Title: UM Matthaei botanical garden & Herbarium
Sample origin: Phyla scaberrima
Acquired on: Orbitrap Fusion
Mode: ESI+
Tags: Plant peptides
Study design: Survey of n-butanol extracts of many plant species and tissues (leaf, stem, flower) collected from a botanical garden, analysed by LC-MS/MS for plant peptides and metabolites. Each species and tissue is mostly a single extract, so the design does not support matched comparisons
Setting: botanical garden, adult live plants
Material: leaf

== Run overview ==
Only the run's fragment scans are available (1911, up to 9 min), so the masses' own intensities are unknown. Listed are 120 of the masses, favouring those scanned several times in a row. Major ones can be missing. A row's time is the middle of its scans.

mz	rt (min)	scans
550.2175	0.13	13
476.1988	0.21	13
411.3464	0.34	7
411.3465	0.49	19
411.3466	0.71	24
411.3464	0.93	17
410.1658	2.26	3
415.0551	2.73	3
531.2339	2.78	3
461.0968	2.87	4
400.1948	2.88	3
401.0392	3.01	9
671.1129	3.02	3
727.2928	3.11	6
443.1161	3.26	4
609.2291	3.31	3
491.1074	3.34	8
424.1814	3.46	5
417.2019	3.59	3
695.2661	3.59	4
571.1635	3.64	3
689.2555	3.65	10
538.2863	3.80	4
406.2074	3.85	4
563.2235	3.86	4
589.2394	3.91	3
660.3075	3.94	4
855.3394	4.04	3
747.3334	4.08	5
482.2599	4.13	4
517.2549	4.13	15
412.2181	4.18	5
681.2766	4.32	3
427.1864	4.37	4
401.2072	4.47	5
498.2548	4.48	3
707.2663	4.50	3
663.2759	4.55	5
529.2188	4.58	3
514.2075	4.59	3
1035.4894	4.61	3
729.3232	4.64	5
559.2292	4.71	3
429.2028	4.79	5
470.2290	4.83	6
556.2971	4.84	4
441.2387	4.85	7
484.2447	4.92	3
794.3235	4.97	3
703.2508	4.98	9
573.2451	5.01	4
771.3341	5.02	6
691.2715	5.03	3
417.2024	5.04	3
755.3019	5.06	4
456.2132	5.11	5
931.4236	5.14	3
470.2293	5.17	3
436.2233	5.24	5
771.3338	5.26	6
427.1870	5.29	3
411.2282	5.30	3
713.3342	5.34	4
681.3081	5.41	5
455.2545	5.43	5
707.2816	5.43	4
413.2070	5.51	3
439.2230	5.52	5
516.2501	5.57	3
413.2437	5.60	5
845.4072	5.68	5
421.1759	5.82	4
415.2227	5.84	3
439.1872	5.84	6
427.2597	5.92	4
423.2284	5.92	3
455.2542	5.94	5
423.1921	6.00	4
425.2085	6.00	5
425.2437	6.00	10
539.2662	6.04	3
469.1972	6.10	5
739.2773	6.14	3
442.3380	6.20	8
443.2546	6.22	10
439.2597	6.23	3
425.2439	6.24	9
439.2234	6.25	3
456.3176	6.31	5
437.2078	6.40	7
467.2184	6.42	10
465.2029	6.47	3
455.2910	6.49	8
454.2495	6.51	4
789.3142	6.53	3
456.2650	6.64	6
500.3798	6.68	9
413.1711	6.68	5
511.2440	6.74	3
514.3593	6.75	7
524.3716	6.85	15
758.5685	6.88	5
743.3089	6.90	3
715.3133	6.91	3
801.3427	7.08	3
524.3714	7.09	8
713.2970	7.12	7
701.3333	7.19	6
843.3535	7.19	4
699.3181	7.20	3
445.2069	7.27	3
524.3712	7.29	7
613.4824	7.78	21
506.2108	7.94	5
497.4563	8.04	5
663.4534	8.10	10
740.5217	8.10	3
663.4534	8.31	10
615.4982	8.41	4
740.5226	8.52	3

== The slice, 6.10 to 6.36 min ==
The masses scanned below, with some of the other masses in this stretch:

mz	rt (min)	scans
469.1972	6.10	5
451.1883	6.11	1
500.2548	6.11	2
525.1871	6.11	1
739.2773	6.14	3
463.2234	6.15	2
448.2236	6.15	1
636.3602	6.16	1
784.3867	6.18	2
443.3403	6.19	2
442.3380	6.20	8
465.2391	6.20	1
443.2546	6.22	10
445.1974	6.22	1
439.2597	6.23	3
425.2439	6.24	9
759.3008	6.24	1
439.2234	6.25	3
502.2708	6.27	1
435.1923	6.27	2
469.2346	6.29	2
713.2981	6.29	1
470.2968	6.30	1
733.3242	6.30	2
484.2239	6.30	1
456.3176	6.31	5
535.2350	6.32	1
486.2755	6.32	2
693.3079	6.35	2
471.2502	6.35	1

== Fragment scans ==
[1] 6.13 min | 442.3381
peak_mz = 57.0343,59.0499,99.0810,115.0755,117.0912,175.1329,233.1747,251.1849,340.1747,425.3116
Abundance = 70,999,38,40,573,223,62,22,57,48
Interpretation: [M+NH4]+ of C21H44O8, probably PPG (7), CC(O)COC(C)COC(C)COC(C)COC(C)COC(C)COC(C)CO. Estimated probability 0.86.
Candidates for C21H44O8 [M+NH4]+, with the chance of each:
PPG (7), CC(O)COC(C)COC(C)COC(C)COC(C)COC(C)COC(C)CO: 0.86
CC(O)COCC(C)OCC(C)OCC(C)OCC(C)OCC(C)OCC(C)O: 0.03
something else: 0.11
Annotated peaks:
57.0343 = C3H5O+
59.0499 = C3H7O+
117.0912 = C6H13O2+
175.1329 = C9H19O3+
233.1747 = C12H25O4+
425.3116 = C21H45O8+ loss of NH3

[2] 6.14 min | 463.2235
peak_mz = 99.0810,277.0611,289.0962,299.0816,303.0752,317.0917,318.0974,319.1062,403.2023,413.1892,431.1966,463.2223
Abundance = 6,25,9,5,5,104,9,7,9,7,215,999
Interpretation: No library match. Tentative formulas, best first: C27H31N2O5+, score 0.10. Mass differences fit CH4O to 431.1966.

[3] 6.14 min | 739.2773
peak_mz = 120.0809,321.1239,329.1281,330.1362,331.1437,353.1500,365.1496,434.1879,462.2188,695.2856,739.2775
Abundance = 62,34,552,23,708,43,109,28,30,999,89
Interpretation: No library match. Tentative formulas, best first: C30H47N2O19+, score 0.39. Low-mass fragments fit 120.0809 C8H10N+.

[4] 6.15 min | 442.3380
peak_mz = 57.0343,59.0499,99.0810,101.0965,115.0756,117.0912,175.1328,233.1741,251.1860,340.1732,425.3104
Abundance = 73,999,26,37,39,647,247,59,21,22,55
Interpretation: [M+NH4]+ of C21H44O8, probably PPG (7), CC(O)COC(C)COC(C)COC(C)COC(C)COC(C)COC(C)CO. Estimated probability 0.86.
Candidates for C21H44O8 [M+NH4]+, with the chance of each:
PPG (7), CC(O)COC(C)COC(C)COC(C)COC(C)COC(C)COC(C)CO: 0.86
CC(O)COCC(C)OCC(C)OCC(C)OCC(C)OCC(C)OCC(C)O: 0.03
something else: 0.11
Annotated peaks:
57.0343 = C3H5O+
59.0499 = C3H7O+
117.0912 = C6H13O2+
175.1328 = C9H19O3+
233.1741 = C12H25O4+
425.3104 = C21H45O8+ loss of NH3

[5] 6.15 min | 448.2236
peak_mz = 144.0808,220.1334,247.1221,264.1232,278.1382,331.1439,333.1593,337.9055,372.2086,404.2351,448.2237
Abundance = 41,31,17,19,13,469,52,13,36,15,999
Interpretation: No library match. Tentative formulas, best first: C26H30N3O4+, score 0.47. Low-mass fragments fit 144.0808 C10H10N+.

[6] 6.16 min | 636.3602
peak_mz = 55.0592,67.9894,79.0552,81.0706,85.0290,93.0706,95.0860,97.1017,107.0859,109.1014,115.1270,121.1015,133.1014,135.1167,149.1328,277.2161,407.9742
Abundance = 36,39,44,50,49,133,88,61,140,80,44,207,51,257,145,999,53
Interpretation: Tentative composition C30H54NO13+. Estimated probability 0.51.
Annotated peaks:
79.0552 = C6H7+
81.0706 = C6H9+
85.0290 = C4H5O2+
93.0706 = C7H9+
95.0860 = C7H11+
97.1017 = C7H13+
107.0859 = C8H11+
109.1014 = C8H13+
121.1015 = C9H13+
133.1014 = C10H13+
135.1167 = C10H15+
149.1328 = C11H17+
277.2161 = C18H29O2+

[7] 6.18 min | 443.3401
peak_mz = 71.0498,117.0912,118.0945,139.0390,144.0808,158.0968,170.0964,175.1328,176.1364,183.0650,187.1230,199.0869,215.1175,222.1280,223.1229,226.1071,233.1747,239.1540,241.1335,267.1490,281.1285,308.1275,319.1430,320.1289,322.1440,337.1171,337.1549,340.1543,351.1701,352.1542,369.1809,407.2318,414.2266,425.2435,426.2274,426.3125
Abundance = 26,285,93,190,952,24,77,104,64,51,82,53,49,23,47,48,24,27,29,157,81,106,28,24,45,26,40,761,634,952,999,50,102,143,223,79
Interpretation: Tentative composition C21H48NO8+. The selected precursor is its M+1 isotope peak.

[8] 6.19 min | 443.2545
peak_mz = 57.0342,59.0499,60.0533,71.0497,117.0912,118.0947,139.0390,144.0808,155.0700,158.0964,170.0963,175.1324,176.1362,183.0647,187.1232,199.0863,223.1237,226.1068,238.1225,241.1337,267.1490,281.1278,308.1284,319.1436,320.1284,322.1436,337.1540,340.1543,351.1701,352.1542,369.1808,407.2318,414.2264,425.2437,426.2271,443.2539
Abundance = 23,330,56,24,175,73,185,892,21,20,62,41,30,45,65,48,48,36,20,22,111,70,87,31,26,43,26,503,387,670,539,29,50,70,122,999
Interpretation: Likely formula C25H34N2O5 ([M+H]+, ion C25H35N2O5+). Estimated probability 0.97.
Annotated peaks:
59.0499 = C3H7O+
117.0912 = C6H13O2+
139.0390 = C7H7O3+
144.0808 = C10H10N+
170.0963 = C12H12N+
175.1324 = C9H19O3+
183.0647 = C9H11O4+
187.1232 = C12H15N2+
199.0863 = C12H11N2O+
223.1237 = C15H15N2+
226.1068 = C11H16NO4+
267.1490 = C17H19N2O+
281.1278 = C17H17N2O2+
340.1543 = C20H22NO4+
369.1808 = C21H25N2O4+ loss of C4H10O
425.2437 = C25H33N2O4+ loss of H2O
426.2271 = C25H32NO5+ loss of NH3
443.2539 = C25H35N2O5+ precursor

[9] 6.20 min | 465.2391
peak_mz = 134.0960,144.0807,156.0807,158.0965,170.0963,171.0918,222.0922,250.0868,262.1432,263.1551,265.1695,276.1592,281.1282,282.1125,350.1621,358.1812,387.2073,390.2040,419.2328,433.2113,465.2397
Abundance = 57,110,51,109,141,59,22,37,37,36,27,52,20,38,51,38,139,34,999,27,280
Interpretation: Likely formula C27H32N2O5 ([M+H]+, ion C27H33N2O5+). Estimated probability 0.94.
Annotated peaks:
134.0960 = C9H12N+
144.0807 = C10H10N+
156.0807 = C11H10N+
158.0965 = C11H12N+
170.0963 = C12H12N+
171.0918 = C11H11N2+
276.1592 = C16H22NO3+
387.2073 = C25H27N2O2+ loss of C2H6O3
419.2328 = C26H31N2O3+ loss of CH2O2
465.2397 = C27H33N2O5+ precursor

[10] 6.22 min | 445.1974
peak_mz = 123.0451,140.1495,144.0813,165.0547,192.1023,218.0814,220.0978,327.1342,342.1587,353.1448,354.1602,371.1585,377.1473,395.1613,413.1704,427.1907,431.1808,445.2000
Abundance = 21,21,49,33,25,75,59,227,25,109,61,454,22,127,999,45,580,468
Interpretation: Likely formula C23H28N2O7 ([M+H]+, ion C23H29N2O7+). Estimated probability 0.86. Likely class: Indoles and derivatives.
Annotated peaks:
144.0813 = C10H10N+
218.0814 = C12H12NO3+
220.0978 = C12H14NO3+
327.1342 = C18H19N2O4+
395.1613 = C22H23N2O5+
413.1704 = C22H25N2O6+ loss of CH4O
431.1808 = C22H27N2O7+ loss of CH2
445.2000 = C23H29N2O7+ precursor

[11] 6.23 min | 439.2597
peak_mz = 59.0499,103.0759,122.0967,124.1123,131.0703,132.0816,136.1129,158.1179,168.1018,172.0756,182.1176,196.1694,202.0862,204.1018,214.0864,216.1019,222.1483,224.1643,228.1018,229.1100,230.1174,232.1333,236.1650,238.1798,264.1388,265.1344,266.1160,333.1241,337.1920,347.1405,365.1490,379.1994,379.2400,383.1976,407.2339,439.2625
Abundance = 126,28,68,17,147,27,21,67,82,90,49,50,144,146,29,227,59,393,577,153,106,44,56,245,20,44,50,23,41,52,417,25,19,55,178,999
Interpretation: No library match. Formula: undetermined. Mass differences fit CH4O to 407.2339. Low-mass fragments fit 158.1179 C8H16NO2+, 131.0703 C6H11O3+, 122.0967 C8H12N+.

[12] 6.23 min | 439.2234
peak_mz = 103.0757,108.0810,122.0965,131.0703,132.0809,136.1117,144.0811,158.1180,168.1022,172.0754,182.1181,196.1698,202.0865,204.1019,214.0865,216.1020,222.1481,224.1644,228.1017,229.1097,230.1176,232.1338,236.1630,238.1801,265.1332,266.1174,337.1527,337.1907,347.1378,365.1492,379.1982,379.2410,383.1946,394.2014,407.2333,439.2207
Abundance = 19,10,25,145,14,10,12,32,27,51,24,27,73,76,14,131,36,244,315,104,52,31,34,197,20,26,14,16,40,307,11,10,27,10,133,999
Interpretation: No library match. Tentative formulas, best first: C25H31N2O5+, score 0.71. The first would be C25H30N2O5 as [M+H]+. Under C25H31N2O5+: peaks explained: 365.1492 C21H21N2O4+, 337.1907 C21H25N2O2+, 266.1174 C17H16NO2+, 265.1332 C17H17N2O+, 238.1801 C14H24NO2+, 232.1338 C14H18NO2+, 230.1176 C14H16NO2+, 228.1017 C14H14NO2+, 224.1644 C13H22NO2+, 222.1481 C13H20NO2+, 216.1020 C13H14NO2+, 214.0865 C13H12NO2+, 204.1019 C12H14NO2+, 202.0865 C12H12NO2+, 196.1698 C12H22NO+, 182.1181 C10H16NO2+, 172.0754 C11H10NO+, 168.1022 C9H14NO2+, 158.1180 C8H16NO2+, 132.0809 C9H10N+, 131.0703 C6H11O3+, 122.0965 C8H12N+, 103.0757 C5H11O2+.

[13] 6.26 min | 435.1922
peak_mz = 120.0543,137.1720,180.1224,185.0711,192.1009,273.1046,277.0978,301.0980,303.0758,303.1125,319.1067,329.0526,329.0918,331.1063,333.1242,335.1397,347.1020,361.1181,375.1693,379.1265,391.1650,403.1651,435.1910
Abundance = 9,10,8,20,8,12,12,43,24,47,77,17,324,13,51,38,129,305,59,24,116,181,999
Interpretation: Probably not a sample metabolite as such: iron adduct ion, FeC18H37NO7+. Estimated probability 0.64.

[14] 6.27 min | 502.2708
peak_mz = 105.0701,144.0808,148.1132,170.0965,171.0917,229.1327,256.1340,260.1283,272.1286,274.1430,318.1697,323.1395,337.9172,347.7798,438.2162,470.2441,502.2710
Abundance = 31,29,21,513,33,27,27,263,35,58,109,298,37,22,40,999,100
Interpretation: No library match. Formula: undetermined. Mass differences fit CH4O to 470.2441. Low-mass fragments fit 170.0965 C12H12N+.

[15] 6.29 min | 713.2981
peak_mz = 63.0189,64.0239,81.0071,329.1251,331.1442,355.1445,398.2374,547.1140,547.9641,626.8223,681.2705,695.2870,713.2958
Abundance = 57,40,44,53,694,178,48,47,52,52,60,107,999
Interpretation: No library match. Tentative formulas, best first: C37H44F3N4O5S+, score 0.48; C29H49N2O18+, score 0.36; C37H46N4NaO7S+, score 0.13. Mass differences fit H2O to 695.2870.

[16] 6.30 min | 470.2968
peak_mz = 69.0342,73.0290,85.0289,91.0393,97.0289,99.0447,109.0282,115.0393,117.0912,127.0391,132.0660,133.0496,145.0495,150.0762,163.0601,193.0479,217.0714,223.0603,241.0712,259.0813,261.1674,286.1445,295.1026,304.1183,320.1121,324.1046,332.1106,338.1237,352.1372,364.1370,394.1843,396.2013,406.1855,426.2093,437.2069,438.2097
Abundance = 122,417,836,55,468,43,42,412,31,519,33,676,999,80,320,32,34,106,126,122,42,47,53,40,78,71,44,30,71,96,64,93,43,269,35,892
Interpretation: Likely formula C21H40O10 ([M+NH4]+, ion C21H44NO10+). Estimated probability 0.81. Likely class: Fatty Acyls.
Annotated peaks:
69.0342 = C4H5O+
73.0290 = C3H5O2+
85.0289 = C4H5O2+
91.0393 = C3H7O3+
97.0289 = C5H5O2+
99.0447 = C5H7O2+
109.0282 = C6H5O2+
115.0393 = C5H7O3+
127.0391 = C6H7O3+
133.0496 = C5H9O4+
145.0495 = C6H9O4+
150.0762 = C5H12NO4+
163.0601 = C6H11O5+
223.0603 = C11H11O5+
241.0712 = C11H13O6+

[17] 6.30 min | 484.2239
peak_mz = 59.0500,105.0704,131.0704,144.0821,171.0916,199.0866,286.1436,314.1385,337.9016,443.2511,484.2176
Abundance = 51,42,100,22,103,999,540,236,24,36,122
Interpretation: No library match. Tentative formulas, best first: C29H30N3O4+, score 0.09. Low-mass fragments fit 171.0916 C11H11N2+, 131.0704 C6H11O3+.

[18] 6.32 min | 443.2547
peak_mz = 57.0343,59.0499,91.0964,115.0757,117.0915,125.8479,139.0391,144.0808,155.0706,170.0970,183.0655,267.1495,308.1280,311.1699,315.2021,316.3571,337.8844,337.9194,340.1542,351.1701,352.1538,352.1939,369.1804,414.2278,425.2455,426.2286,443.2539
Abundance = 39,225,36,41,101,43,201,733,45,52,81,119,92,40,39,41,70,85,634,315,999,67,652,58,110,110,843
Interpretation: Likely formula C25H34N2O5 ([M+H]+, ion C25H35N2O5+). Estimated probability 0.95.
Annotated peaks:
59.0499 = C3H7O+
115.0757 = C6H11O2+
117.0915 = C6H13O2+
139.0391 = C7H7O3+
144.0808 = C10H10N+
155.0706 = C8H11O3+
170.0970 = C12H12N+
183.0655 = C9H11O4+
267.1495 = C17H19N2O+
340.1542 = C20H22NO4+
369.1804 = C21H25N2O4+ loss of C4H10O
414.2278 = C24H32NO5+ loss of CH3N
426.2286 = C25H32NO5+ loss of NH3
443.2539 = C25H35N2O5+ precursor

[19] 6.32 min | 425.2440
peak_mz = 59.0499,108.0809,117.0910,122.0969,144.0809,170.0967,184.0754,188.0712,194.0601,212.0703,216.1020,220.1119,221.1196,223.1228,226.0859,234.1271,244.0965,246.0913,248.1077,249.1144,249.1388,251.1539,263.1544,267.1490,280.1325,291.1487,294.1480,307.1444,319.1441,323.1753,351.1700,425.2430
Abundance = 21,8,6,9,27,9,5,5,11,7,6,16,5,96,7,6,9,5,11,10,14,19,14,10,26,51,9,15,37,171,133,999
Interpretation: Comes out with scan 8, and the two masses fit one molecule, C25H34N2O5, as [M+H]+ there and [M+H-H2O]+ here. That would make the ion C25H33N2O4+.
Annotated peaks:
59.0499 = C3H7O+
108.0809 = C7H10N+
122.0969 = C8H12N+
144.0809 = C10H10N+
170.0967 = C12H12N+
194.0601 = C13H8NO+
220.1119 = C16H14N+
223.1228 = C15H15N2+
226.0859 = C14H12NO2+
244.0965 = C14H14NO3+
248.1077 = C17H14NO+
249.1388 = C17H17N2+
251.1539 = C17H19N2+
263.1544 = C18H19N2+
267.1490 = C17H19N2O+
280.1325 = C18H18NO2+
291.1487 = C19H19N2O+
307.1444 = C19H19N2O2+
323.1753 = C20H23N2O2+
351.1700 = C21H23N2O3+ loss of C4H10O
425.2430 = C25H33N2O4+ precursor

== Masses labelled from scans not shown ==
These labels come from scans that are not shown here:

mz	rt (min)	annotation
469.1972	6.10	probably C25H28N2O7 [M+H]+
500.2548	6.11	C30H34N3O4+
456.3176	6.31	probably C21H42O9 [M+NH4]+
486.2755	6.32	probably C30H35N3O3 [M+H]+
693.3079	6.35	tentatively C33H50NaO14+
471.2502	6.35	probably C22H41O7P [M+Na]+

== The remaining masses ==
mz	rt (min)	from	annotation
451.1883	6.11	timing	probably [M+H-H2O]+ of the molecule that gives 469.1972 (C25H28N2O7)
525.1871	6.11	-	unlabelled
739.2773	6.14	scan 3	unlabelled
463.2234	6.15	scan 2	unlabelled
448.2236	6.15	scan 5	unlabelled
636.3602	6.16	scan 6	tentatively C30H54NO13+
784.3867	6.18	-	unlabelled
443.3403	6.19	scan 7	perhaps an isotope peak of C21H48NO8+
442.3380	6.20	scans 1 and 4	likely PPG (7), C21H44O8 [M+NH4]+, usually a lab contaminant
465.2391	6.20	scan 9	probably C27H32N2O5 [M+H]+
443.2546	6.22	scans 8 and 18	probably C25H34N2O5 [M+H]+
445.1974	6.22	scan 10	probably C23H28N2O7 [M+H]+
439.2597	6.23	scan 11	unlabelled
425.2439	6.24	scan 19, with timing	probably [M+H-H2O]+ of the molecule that gives 443.2546 (C25H34N2O5)
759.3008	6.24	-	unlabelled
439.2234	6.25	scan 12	unlabelled
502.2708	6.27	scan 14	unlabelled
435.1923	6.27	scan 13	probably an iron adduct ion
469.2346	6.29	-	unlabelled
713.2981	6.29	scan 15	unlabelled
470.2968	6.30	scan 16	probably C21H40O10 [M+NH4]+
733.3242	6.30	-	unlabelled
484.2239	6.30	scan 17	unlabelled
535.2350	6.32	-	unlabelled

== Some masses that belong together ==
- At 6.10 min, 2 masses probably come from one molecule, C25H28N2O7: 469.1972 [M+H]+ and 451.1883 [M+H-H2O]+.
- At 6.22 min, 2 masses probably come from one molecule, C25H34N2O5: 443.2546 [M+H]+ and 425.2439 [M+H-H2O]+.